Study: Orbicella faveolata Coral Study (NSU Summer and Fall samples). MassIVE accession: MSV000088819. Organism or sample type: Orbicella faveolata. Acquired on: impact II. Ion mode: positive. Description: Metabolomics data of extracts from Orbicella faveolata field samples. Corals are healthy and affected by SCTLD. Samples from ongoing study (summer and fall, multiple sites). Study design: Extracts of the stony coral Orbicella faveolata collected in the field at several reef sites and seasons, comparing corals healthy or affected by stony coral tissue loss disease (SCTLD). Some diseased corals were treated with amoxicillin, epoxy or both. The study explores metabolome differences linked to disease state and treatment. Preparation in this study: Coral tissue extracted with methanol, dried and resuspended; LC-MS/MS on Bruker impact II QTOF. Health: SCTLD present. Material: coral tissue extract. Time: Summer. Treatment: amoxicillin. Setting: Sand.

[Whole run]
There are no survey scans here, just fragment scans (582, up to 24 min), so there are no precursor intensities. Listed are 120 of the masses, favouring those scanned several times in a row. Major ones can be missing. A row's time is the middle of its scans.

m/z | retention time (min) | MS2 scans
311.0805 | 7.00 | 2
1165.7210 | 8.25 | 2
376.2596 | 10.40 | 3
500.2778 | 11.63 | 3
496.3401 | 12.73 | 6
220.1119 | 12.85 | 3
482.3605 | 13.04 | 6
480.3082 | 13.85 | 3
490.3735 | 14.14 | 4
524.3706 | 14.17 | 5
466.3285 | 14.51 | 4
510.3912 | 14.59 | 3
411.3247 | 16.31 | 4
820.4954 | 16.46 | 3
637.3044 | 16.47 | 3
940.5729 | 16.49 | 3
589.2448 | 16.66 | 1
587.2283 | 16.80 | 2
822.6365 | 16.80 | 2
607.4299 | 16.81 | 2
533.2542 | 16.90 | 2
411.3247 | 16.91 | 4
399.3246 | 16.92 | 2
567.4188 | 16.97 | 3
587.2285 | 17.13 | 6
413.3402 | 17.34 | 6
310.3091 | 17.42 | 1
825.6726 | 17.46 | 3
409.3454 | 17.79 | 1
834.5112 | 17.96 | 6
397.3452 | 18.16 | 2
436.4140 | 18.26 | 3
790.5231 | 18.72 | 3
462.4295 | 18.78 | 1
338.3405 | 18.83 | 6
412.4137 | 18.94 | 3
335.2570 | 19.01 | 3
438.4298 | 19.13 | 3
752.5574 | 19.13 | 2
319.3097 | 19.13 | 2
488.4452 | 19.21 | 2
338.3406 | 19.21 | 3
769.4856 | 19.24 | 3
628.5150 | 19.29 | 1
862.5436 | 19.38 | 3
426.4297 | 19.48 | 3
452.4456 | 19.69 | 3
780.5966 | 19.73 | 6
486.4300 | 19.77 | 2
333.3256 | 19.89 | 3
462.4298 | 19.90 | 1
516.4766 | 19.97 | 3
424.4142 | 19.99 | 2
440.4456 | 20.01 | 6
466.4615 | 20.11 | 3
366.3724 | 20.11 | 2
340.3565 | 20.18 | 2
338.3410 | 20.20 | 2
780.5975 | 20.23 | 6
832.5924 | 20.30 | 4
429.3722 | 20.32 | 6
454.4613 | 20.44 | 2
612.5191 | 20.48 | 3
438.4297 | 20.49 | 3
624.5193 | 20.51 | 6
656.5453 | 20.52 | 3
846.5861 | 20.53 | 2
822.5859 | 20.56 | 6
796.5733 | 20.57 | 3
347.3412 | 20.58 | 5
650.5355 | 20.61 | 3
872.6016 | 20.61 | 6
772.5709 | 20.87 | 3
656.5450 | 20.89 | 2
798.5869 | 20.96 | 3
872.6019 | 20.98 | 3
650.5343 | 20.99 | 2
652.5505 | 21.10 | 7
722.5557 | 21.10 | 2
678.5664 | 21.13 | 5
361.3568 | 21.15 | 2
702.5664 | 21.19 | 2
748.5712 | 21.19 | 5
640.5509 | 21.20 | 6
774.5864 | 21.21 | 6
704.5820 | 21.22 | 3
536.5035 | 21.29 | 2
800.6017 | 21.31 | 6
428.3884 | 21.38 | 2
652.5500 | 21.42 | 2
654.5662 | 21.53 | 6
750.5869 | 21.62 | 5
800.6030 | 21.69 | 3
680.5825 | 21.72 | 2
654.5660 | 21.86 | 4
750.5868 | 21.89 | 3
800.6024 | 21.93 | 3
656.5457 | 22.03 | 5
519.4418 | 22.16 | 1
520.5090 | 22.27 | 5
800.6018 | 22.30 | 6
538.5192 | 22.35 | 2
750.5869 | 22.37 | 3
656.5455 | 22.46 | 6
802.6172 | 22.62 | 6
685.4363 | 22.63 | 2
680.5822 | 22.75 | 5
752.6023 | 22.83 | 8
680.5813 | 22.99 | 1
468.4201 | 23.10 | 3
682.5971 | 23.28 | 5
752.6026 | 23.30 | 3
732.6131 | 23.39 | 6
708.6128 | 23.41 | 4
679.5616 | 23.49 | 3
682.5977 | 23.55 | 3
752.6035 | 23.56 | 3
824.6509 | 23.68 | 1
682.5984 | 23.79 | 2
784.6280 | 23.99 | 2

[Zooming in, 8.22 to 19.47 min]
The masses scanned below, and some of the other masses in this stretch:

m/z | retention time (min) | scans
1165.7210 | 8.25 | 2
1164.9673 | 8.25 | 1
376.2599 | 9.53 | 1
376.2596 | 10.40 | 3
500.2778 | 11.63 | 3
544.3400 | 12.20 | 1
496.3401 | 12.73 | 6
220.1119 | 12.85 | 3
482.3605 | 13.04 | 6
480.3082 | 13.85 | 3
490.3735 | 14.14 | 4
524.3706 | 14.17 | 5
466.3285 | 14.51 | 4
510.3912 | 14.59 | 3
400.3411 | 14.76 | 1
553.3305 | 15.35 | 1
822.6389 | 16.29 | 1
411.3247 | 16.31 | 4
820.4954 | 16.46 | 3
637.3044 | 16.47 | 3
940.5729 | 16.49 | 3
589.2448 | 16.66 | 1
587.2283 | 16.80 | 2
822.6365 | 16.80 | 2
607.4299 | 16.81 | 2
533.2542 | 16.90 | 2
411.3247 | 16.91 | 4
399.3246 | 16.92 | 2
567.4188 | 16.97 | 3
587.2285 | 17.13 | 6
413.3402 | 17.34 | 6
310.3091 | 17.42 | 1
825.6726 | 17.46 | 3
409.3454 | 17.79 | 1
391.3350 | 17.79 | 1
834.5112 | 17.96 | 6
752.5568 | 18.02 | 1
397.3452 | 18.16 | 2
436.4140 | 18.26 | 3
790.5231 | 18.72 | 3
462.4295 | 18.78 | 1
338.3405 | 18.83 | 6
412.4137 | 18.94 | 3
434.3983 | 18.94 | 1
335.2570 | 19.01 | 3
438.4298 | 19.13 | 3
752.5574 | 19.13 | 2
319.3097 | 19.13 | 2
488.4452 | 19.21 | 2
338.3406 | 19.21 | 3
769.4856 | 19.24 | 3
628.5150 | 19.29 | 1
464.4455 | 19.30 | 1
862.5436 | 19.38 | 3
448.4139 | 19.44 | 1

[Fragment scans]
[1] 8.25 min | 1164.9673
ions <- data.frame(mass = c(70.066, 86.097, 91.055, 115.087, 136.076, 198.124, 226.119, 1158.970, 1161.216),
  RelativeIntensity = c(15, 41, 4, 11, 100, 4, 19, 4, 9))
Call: By mass alone: 136.076 C8H10NO+, 86.097 C5H12N+. Commonly read as 136.076 (tyrosine immonium), 86.097 (leucine or isoleucine immonium), though other structures fit.

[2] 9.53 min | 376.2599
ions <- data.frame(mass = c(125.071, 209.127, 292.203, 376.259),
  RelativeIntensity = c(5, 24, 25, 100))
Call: Tentatively CC(C)(C)C(=O)Nc1cc(NC(=O)C(C)(C)C)cc(NC(=O)C(C)(C)C)c1 (C21H33N3O3, [M+H]+).
Structure candidates for C21H33N3O3 [M+H]+, most likely first:
  CC(C)(C)C(=O)Nc1cc(NC(=O)C(C)(C)C)cc(NC(=O)C(C)(C)C)c1 (53%)
  N-[3,5-bis(3-methylbutanoylamino)phenyl]-3-methylbutanamide, CC(C)CC(=O)Nc1cc(NC(=O)CC(C)C)cc(NC(=O)CC(C)C)c1 (12%)
  something else (35%)
Peak assignments:
  125.071 = C6H9N2O+
  209.127 = C11H17N2O2+
  376.259 = C21H34N3O3+ (precursor)

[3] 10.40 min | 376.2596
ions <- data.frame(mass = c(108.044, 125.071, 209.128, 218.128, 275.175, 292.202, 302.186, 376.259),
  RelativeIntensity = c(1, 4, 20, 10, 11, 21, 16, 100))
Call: Tentatively CC(C)(C)C(=O)Nc1cc(NC(=O)C(C)(C)C)cc(NC(=O)C(C)(C)C)c1 (C21H33N3O3, [M+H]+). Class: Benzene and substituted derivatives.
Structure candidates for C21H33N3O3 [M+H]+, most likely first:
  CC(C)(C)C(=O)Nc1cc(NC(=O)C(C)(C)C)cc(NC(=O)C(C)(C)C)c1 (68%)
  something else (32%)
Peak assignments:
  125.071 = C6H9N2O+
  209.128 = C11H17N2O2+
  218.128 = C12H16N3O+
  275.175 = C16H23N2O2+
  292.202 = C16H26N3O2+ (loss of C5H8O)
  302.186 = C17H24N3O2+ (loss of C4H10O)
  376.259 = C21H34N3O3+ (precursor)

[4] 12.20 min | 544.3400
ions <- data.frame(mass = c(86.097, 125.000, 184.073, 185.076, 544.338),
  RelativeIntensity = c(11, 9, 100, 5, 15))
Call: A weak lead: LPC 20:4, C28H50NO7P, [M+H]+.
Peak assignments:
  86.097 = C5H12N+
  125.000 = C2H6O4P+
  184.073 = C5H15NO4P+
  544.338 = C28H51NO7P+ (precursor)

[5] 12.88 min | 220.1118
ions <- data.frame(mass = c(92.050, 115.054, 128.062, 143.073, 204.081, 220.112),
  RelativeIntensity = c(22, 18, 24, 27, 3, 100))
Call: Likely N-phenyl-2H-naphthalen-1-imine, C1=Cc2ccccc2C(=Nc2ccccc2)C1 (C16H13N, [M+H]+). Class: Naphthalenes.
Structure candidates for C16H13N [M+H]+, most likely first:
  N-phenyl-2H-naphthalen-1-imine, C1=Cc2ccccc2C(=Nc2ccccc2)C1 (72%)
  N-phenyl-1H-naphthalen-2-imine, C1=Cc2ccccc2CC1=Nc1ccccc1 (6%)
  something else (22%)
Peak assignments:
  92.050 = C6H6N+
  115.054 = C9H7+
  128.062 = C10H8+•
  143.073 = C10H9N+•
  204.081 = C15H10N+ (loss of CH4)
  220.112 = C16H14N+ (precursor)

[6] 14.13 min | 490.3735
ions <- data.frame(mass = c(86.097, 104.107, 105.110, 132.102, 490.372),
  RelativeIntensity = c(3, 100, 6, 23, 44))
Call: [M+H]+ of C26H51NO7; probably LDGCC 16:0, CCCCCCCCCCCCCCCC(=O)OCC(O)COC(OCC[N+](C)(C)C)C(=O)[O-] or a near isomer.
Peak assignments:
  104.107 = C5H14NO+
  132.102 = C6H14NO2+
  490.372 = C26H52NO7+ (precursor)

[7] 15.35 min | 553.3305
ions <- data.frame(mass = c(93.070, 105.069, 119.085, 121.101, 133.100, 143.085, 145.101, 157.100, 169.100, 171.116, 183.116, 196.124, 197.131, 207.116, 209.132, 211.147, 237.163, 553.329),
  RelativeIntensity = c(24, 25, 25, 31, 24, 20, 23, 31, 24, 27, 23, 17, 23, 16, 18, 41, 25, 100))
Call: By mass alone: 171.116 C13H15+, 145.101 C11H13+, 121.101 C9H13+, 119.085 C9H11+, 105.069 C8H9+, 93.070 C7H9+.

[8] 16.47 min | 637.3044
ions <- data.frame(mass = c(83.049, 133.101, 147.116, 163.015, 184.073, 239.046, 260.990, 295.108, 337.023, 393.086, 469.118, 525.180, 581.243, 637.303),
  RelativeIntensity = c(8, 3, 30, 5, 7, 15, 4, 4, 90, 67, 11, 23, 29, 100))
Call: Tentatively CC(C)(C)c1ccc(OP2(=O)OCC3(CO2)COP(=O)(Oc2ccc(C(C)(C)C)cc2C(C)(C)C)OC3)c(C(C)(C)C)c1 (C33H50O8P2, [M+H]+).
Structure candidates for C33H50O8P2 [M+H]+, most likely first:
  CC(C)(C)c1ccc(OP2(=O)OCC3(CO2)COP(=O)(Oc2ccc(C(C)(C)C)cc2C(C)(C)C)OC3)c(C(C)(C)C)c1 (63%)
  something else (37%)
Peak assignments:
  83.049 = C5H7O+
  147.116 = C11H15+
  163.015 = C5H8O4P+
  239.046 = C11H12O4P+
  295.108 = C15H20O4P+
  337.023 = C11H15O8P2+
  393.086 = C15H23O8P2+
  469.118 = C21H27O8P2+
  525.180 = C25H35O8P2+
  581.243 = C29H43O8P2+ (loss of C4H8)
  637.303 = C33H51O8P2+ (precursor)

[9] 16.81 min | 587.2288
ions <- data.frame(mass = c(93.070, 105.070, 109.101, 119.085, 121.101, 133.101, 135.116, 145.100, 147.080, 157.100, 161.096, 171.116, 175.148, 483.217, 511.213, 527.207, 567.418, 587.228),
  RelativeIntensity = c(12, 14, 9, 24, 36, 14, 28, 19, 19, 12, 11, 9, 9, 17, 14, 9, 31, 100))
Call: Ion formula probably C25H40NaO14+. This scan alone may not settle the call.
Peak assignments:
  93.070 = C7H9+
  105.070 = C8H9+
  109.101 = C8H13+
  119.085 = C9H11+
  121.101 = C9H13+
  133.101 = C10H13+
  135.116 = C10H15+
  145.100 = C11H13+
  147.080 = C10H11O+
  157.100 = C12H13+
  161.096 = C11H13O+
  175.148 = C13H19+
  511.213 = C23H36NaO11+ (loss of C2H4O3)
  587.228 = C25H40NaO14+ (precursor)

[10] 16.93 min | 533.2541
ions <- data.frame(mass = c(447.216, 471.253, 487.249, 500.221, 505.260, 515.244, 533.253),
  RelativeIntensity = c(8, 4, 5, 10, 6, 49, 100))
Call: C33H33N4O3+; most likely C33H32N4O3 as [M+H]+. No structure assigned. Class: Tetrapyrroles and derivatives.
Peak assignments:
  447.216 = C29H27N4O+ (loss of C4H6O2)
  471.253 = C32H31N4+ (loss of CH2O3)
  487.249 = C32H31N4O+ (loss of CH2O2)
  500.221 = C32H28N4O2+•
  505.260 = C32H33N4O2+ (loss of CO)
  515.244 = C33H31N4O2+ (loss of H2O)
  533.253 = C33H33N4O3+ (precursor)

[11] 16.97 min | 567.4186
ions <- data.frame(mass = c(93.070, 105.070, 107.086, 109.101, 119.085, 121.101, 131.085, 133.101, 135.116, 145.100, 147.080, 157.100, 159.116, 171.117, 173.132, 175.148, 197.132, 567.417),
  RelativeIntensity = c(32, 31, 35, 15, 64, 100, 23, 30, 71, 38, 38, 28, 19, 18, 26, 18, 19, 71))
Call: C40H55O2+; most likely C40H54O2 as [M+H]+. No structure assigned. Class: Prenol lipids.
Structure candidates for C40H54O2 [M+H]+, most likely first:
  Diatoxanthin, CC(C#CC1=C(C)CC(O)CC1(C)C)=CC=CC(C)=CC=CC=C(C)C=CC=C(C)C=CC1=C(C)CC(O)CC1(C)C (10%)
  something else (90%)
Peak assignments:
  93.070 = C7H9+
  105.070 = C8H9+
  107.086 = C8H11+
  109.101 = C8H13+
  119.085 = C9H11+
  121.101 = C9H13+
  131.085 = C10H11+
  133.101 = C10H13+
  135.116 = C10H15+
  145.100 = C11H13+
  147.080 = C10H11O+
  157.100 = C12H13+
  159.116 = C12H15+
  171.117 = C13H15+
  173.132 = C13H17+
  175.148 = C13H19+
  197.132 = C15H17+
  567.417 = C40H55O2+ (precursor)

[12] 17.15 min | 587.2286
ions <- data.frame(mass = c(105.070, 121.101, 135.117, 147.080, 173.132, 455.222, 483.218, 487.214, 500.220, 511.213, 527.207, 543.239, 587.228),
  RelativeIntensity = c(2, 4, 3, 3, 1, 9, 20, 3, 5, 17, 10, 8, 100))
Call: Ion formula probably C35H31N4O5+. This scan alone may not settle the call.
Structure candidates for C35H30N4O5 [M+H]+, most likely first:
  C=CC1=C(C)c2cc3[nH]c(c(C=CC(=O)O)c3C)c3c4nc(cc5[nH]c(cc1n2)c(C)c5C=C)C(C)=C4C(=O)C3C(=O)OC (27%)
  something else (73%)
Peak assignments:
  105.070 = C8H9+
  121.101 = C9H13+
  135.117 = C10H15+
  147.080 = C10H11O+
  173.132 = C13H17+
  487.214 = C31H27N4O2+
  511.213 = C33H27N4O2+ (loss of C2H4O3)
  527.207 = C33H27N4O3+ (loss of C2H4O2)
  543.239 = C34H31N4O3+ (loss of CO2)
  587.228 = C35H31N4O5+ (precursor)

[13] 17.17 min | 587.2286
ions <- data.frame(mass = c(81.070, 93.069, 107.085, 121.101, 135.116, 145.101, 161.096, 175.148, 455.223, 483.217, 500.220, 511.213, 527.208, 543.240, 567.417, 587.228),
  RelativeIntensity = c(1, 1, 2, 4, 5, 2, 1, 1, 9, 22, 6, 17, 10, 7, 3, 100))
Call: Ion formula probably C35H31N4O5+. This scan alone may not settle the call.
Structure candidates for C35H30N4O5 [M+H]+, most likely first:
  C=CC1=C(C)c2cc3[nH]c(c(C=CC(=O)O)c3C)c3c4nc(cc5[nH]c(cc1n2)c(C)c5C=C)C(C)=C4C(=O)C3C(=O)OC (27%)
  something else (73%)
Peak assignments:
  81.070 = C6H9+
  93.069 = C7H9+
  107.085 = C8H11+
  121.101 = C9H13+
  135.116 = C10H15+
  145.101 = C11H13+
  161.096 = C11H13O+
  175.148 = C13H19+
  511.213 = C33H27N4O2+ (loss of C2H4O3)
  527.208 = C33H27N4O3+ (loss of C2H4O2)
  543.240 = C34H31N4O3+ (loss of CO2)
  587.228 = C35H31N4O5+ (precursor)

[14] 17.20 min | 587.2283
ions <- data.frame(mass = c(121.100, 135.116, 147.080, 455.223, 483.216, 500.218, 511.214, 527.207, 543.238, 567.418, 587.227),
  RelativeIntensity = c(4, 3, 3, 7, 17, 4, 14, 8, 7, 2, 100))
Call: Precursor loses CO2 to 543.238, C2H4O2 to 527.207. By mass alone: 135.116 C10H15+.

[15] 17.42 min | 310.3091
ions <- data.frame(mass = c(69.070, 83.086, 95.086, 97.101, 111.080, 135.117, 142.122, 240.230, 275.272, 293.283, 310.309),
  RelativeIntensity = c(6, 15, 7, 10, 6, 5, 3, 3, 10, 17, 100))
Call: Likely the lipid FA 20:1 amide (C20H39NO, [M+H]+).
Peak assignments:
  69.070 = C5H9+
  83.086 = C6H11+
  95.086 = C7H11+
  97.101 = C7H13+
  111.080 = C7H11O+
  135.117 = C10H15+
  142.122 = C8H16NO+
  275.272 = C20H35+ (loss of H2O + NH3)
  293.283 = C20H37O+ (loss of NH3)
  310.309 = C20H40NO+ (precursor)

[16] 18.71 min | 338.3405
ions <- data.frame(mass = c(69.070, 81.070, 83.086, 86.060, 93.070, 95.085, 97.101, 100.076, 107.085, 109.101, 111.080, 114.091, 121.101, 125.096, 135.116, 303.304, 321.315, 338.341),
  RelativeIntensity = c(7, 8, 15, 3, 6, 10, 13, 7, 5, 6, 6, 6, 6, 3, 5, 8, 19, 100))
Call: C22H44NO+; most likely C22H43NO as [M+H]+. No structure assigned. Class: Fatty Acyls.
Peak assignments:
  69.070 = C5H9+
  81.070 = C6H9+
  83.086 = C6H11+
  86.060 = C4H8NO+
  93.070 = C7H9+
  95.085 = C7H11+
  97.101 = C7H13+
  100.076 = C5H10NO+
  107.085 = C8H11+
  109.101 = C8H13+
  111.080 = C7H11O+
  114.091 = C6H12NO+
  121.101 = C9H13+
  125.096 = C8H13O+
  135.116 = C10H15+
  303.304 = C22H39+ (loss of H2O + NH3)
  321.315 = C22H41O+ (loss of NH3)
  338.341 = C22H44NO+ (precursor)

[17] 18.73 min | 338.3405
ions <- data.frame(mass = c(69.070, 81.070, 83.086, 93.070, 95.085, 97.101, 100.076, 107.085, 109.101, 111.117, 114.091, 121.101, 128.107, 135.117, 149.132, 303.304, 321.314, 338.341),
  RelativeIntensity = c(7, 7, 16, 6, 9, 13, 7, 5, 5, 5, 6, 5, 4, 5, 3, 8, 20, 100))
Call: C22H44NO+; most likely C22H43NO as [M+H]+. No structure assigned. Class: Fatty Acyls.
Peak assignments:
  69.070 = C5H9+
  81.070 = C6H9+
  83.086 = C6H11+
  93.070 = C7H9+
  95.085 = C7H11+
  97.101 = C7H13+
  100.076 = C5H10NO+
  107.085 = C8H11+
  109.101 = C8H13+
  111.117 = C8H15+
  114.091 = C6H12NO+
  121.101 = C9H13+
  128.107 = C7H14NO+
  135.117 = C10H15+
  149.132 = C11H17+
  303.304 = C22H39+ (loss of H2O + NH3)
  321.314 = C22H41O+ (loss of NH3)
  338.341 = C22H44NO+ (precursor)

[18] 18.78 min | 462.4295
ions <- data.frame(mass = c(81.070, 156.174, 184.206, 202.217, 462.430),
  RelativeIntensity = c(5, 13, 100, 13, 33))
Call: Ion formula C30H56NO2+; adduct and structure open. Class: Fatty Acyls.
Peak assignments:
  81.070 = C6H9+
  156.174 = C10H22N+
  184.206 = C12H26N+
  202.217 = C12H28NO+
  462.430 = C30H56NO2+ (precursor)

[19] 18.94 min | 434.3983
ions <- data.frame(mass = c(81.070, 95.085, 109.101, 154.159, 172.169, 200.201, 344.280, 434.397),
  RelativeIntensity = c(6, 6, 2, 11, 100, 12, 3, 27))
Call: C26H53NNaO2+; most likely C26H53NO2 as [M+Na]+. No structure assigned. This ion alone may not settle the call.
Peak assignments:
  81.070 = C6H9+
  95.085 = C7H11+
  154.159 = C10H20N+
  172.169 = C10H22NO+
  200.201 = C12H26NO+
  434.397 = C26H53NNaO2+ (precursor)

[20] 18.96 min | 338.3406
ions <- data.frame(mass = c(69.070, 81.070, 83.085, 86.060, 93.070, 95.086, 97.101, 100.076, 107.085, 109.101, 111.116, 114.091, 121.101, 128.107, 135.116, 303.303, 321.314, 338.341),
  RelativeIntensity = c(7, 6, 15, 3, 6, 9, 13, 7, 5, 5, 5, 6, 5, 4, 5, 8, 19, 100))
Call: C22H44NO+; most likely C22H43NO as [M+H]+. No structure assigned. Class: Fatty Acyls.
Peak assignments:
  69.070 = C5H9+
  81.070 = C6H9+
  83.085 = C6H11+
  86.060 = C4H8NO+
  93.070 = C7H9+
  95.086 = C7H11+
  97.101 = C7H13+
  100.076 = C5H10NO+
  107.085 = C8H11+
  109.101 = C8H13+
  111.116 = C8H15+
  114.091 = C6H12NO+
  121.101 = C9H13+
  128.107 = C7H14NO+
  135.116 = C10H15+
  303.303 = C22H39+ (loss of H2O + NH3)
  321.314 = C22H41O+ (loss of NH3)
  338.341 = C22H44NO+ (precursor)

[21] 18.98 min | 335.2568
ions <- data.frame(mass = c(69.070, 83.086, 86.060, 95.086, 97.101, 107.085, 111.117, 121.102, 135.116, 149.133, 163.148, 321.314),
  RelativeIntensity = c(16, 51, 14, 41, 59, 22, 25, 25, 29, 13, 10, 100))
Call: Ion formula C21H35O3+; adduct and structure open. This scan alone may not settle the call.
Structure candidates for C21H34O3 [M+H]+, most likely first:
  3-[(Z)-hexadec-7-enyl]-4-methylfuran-2,5-dione, CCCCCCCCC=CCCCCCCC1=C(C)C(=O)OC1=O (6%)
  CCCC(C)CC(C)CC(C)C=C(C)c1oc(=O)c(C)c(O)c1C (5%)
  something else (89%)
Peak assignments:
  69.070 = C5H9+
  83.086 = C6H11+
  95.086 = C7H11+
  97.101 = C7H13+
  107.085 = C8H11+
  111.117 = C8H15+
  121.102 = C9H13+
  135.116 = C10H15+
  149.133 = C11H17+
  163.148 = C12H19+

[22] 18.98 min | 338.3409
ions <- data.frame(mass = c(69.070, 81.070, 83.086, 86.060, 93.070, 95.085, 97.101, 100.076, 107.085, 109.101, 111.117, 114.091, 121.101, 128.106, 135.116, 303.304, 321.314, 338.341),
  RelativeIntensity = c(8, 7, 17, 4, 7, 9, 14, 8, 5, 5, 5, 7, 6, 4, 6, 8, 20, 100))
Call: C22H44NO+; most likely C22H43NO as [M+H]+. No structure assigned. Class: Fatty Acyls.
Peak assignments:
  69.070 = C5H9+
  81.070 = C6H9+
  83.086 = C6H11+
  86.060 = C4H8NO+
  93.070 = C7H9+
  95.085 = C7H11+
  97.101 = C7H13+
  100.076 = C5H10NO+
  107.085 = C8H11+
  109.101 = C8H13+
  111.117 = C8H15+
  114.091 = C6H12NO+
  121.101 = C9H13+
  128.106 = C7H14NO+
  135.116 = C10H15+
  303.304 = C22H39+ (loss of H2O + NH3)
  321.314 = C22H41O+ (loss of NH3)
  338.341 = C22H44NO+ (precursor)

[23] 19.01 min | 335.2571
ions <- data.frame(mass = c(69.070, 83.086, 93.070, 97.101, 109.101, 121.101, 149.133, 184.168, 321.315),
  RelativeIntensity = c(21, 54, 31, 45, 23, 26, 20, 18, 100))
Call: Ion formula C21H35O3+; adduct and structure open. This scan alone may not settle the call.
Structure candidates for C21H34O3 [M+H]+, most likely first:
  3-[(Z)-hexadec-7-enyl]-4-methylfuran-2,5-dione, CCCCCCCCC=CCCCCCCC1=C(C)C(=O)OC1=O (6%)
  CCCC(C)CC(C)CC(C)C=C(C)c1oc(=O)c(C)c(O)c1C (5%)
  something else (89%)
Peak assignments:
  69.070 = C5H9+
  83.086 = C6H11+
  93.070 = C7H9+
  97.101 = C7H13+
  109.101 = C8H13+
  121.101 = C9H13+
  149.133 = C11H17+

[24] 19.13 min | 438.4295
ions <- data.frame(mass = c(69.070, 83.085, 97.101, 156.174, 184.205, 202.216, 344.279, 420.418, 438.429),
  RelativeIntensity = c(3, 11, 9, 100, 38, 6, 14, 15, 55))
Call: C28H56NO2+; most likely C28H55NO2 as [M+H]+. No structure assigned.
Peak assignments:
  83.085 = C6H11+
  97.101 = C7H13+
  156.174 = C10H22N+
  184.205 = C12H26N+
  202.216 = C12H28NO+
  438.429 = C28H56NO2+ (precursor)

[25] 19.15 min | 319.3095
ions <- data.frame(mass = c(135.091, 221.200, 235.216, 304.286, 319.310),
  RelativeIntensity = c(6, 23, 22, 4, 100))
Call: Ion formula probably C21H39N2+.
Peak assignments:
  135.091 = C8H11N2+
  221.200 = C14H25N2+ (loss of C7H14)
  235.216 = C15H27N2+ (loss of C6H12)
  304.286 = C20H36N2+•
  319.310 = C21H39N2+ (precursor)

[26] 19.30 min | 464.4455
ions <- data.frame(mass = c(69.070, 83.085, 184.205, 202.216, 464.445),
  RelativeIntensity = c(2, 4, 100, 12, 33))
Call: Ion formula probably C30H58NO2+.
Structure candidates for C30H57NO2 [M+H]+, most likely first:
  CCCCCC=CCC=CCCCCCCCC(=O)OCCCCCCCCCCCCN (in silico) (10%)
  something else (90%)
Peak assignments:
  184.205 = C12H26N+
  202.216 = C12H28NO+
  464.445 = C30H58NO2+ (precursor)

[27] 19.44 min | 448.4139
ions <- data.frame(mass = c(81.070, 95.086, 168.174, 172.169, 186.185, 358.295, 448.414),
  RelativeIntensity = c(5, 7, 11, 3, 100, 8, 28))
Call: Ion formula probably C27H55NNaO2+. This ion alone may not settle the call.
Peak assignments:
  81.070 = C6H9+
  95.086 = C7H11+
  168.174 = C11H22N+
  186.185 = C11H24NO+
  448.414 = C27H55NNaO2+ (precursor)

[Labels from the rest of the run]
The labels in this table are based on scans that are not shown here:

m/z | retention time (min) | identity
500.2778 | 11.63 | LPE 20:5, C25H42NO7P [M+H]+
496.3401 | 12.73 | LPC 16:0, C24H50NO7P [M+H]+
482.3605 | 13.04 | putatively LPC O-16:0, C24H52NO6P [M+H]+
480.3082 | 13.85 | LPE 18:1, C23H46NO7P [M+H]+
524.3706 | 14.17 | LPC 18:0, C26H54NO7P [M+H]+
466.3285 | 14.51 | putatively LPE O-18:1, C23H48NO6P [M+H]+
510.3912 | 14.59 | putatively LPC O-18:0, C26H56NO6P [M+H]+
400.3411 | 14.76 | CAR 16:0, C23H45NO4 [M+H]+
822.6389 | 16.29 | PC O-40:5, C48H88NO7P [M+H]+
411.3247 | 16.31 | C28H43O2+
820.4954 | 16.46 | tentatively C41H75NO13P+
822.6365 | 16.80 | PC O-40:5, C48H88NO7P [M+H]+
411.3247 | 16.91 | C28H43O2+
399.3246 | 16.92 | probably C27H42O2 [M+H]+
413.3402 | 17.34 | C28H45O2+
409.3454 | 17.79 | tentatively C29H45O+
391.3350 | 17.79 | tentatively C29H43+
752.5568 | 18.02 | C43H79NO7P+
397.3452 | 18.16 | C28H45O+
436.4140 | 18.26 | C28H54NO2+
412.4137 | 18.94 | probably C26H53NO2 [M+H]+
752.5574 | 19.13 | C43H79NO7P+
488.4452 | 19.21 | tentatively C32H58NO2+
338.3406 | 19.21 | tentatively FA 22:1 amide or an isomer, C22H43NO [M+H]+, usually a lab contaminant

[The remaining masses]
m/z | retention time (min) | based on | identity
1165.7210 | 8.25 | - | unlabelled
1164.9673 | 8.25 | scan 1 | unlabelled
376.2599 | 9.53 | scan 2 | tentatively CC(C)(C)C(=O)Nc1cc(NC(=O)C(C)(C)C)cc(NC(=O)C(C)(C)C)c1, C21H33N3O3 [M+H]+, usually a lab contaminant
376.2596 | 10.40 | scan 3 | tentatively CC(C)(C)C(=O)Nc1cc(NC(=O)C(C)(C)C)cc(NC(=O)C(C)(C)C)c1, C21H33N3O3 [M+H]+, usually a lab contaminant
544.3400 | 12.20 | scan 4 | tentatively LPC 20:4, C28H50NO7P [M+H]+
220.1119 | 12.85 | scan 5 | likely N-phenyl-2H-naphthalen-1-imine, C16H13N [M+H]+
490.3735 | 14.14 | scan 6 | likely LDGCC 16:0 or an isomer, C26H51NO7 [M+H]+
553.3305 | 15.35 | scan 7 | unlabelled
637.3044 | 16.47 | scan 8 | tentatively CC(C)(C)c1ccc(OP2(=O)OCC3(CO2)COP(=O)(Oc2ccc(C(C)(C)C)cc2C(C)(C)C)OC3)c(C(C)(C)C)c1, C33H50O8P2 [M+H]+, usually a lab contaminant
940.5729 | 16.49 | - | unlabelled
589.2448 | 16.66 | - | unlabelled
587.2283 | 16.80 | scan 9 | tentatively C25H40NaO14+
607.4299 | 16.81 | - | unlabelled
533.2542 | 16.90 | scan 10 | probably C33H32N4O3 [M+H]+
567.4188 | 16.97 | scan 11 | probably C40H54O2 [M+H]+
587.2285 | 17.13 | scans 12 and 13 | tentatively C35H31N4O5+
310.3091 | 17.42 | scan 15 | likely FA 20:1 amide, C20H39NO [M+H]+, usually a lab contaminant
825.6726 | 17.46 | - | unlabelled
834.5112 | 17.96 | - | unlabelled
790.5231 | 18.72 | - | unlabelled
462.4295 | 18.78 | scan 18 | C30H56NO2+
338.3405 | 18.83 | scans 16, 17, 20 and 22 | probably C22H43NO [M+H]+
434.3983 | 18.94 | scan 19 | probably C26H53NO2 [M+Na]+
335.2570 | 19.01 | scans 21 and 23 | probably C21H35O3+
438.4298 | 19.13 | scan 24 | probably C28H55NO2 [M+H]+
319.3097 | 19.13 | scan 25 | tentatively C21H39N2+
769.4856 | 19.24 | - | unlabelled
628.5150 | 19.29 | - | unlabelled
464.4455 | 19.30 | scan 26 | tentatively C30H58NO2+
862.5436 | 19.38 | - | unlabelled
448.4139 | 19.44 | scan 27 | tentatively C27H55NNaO2+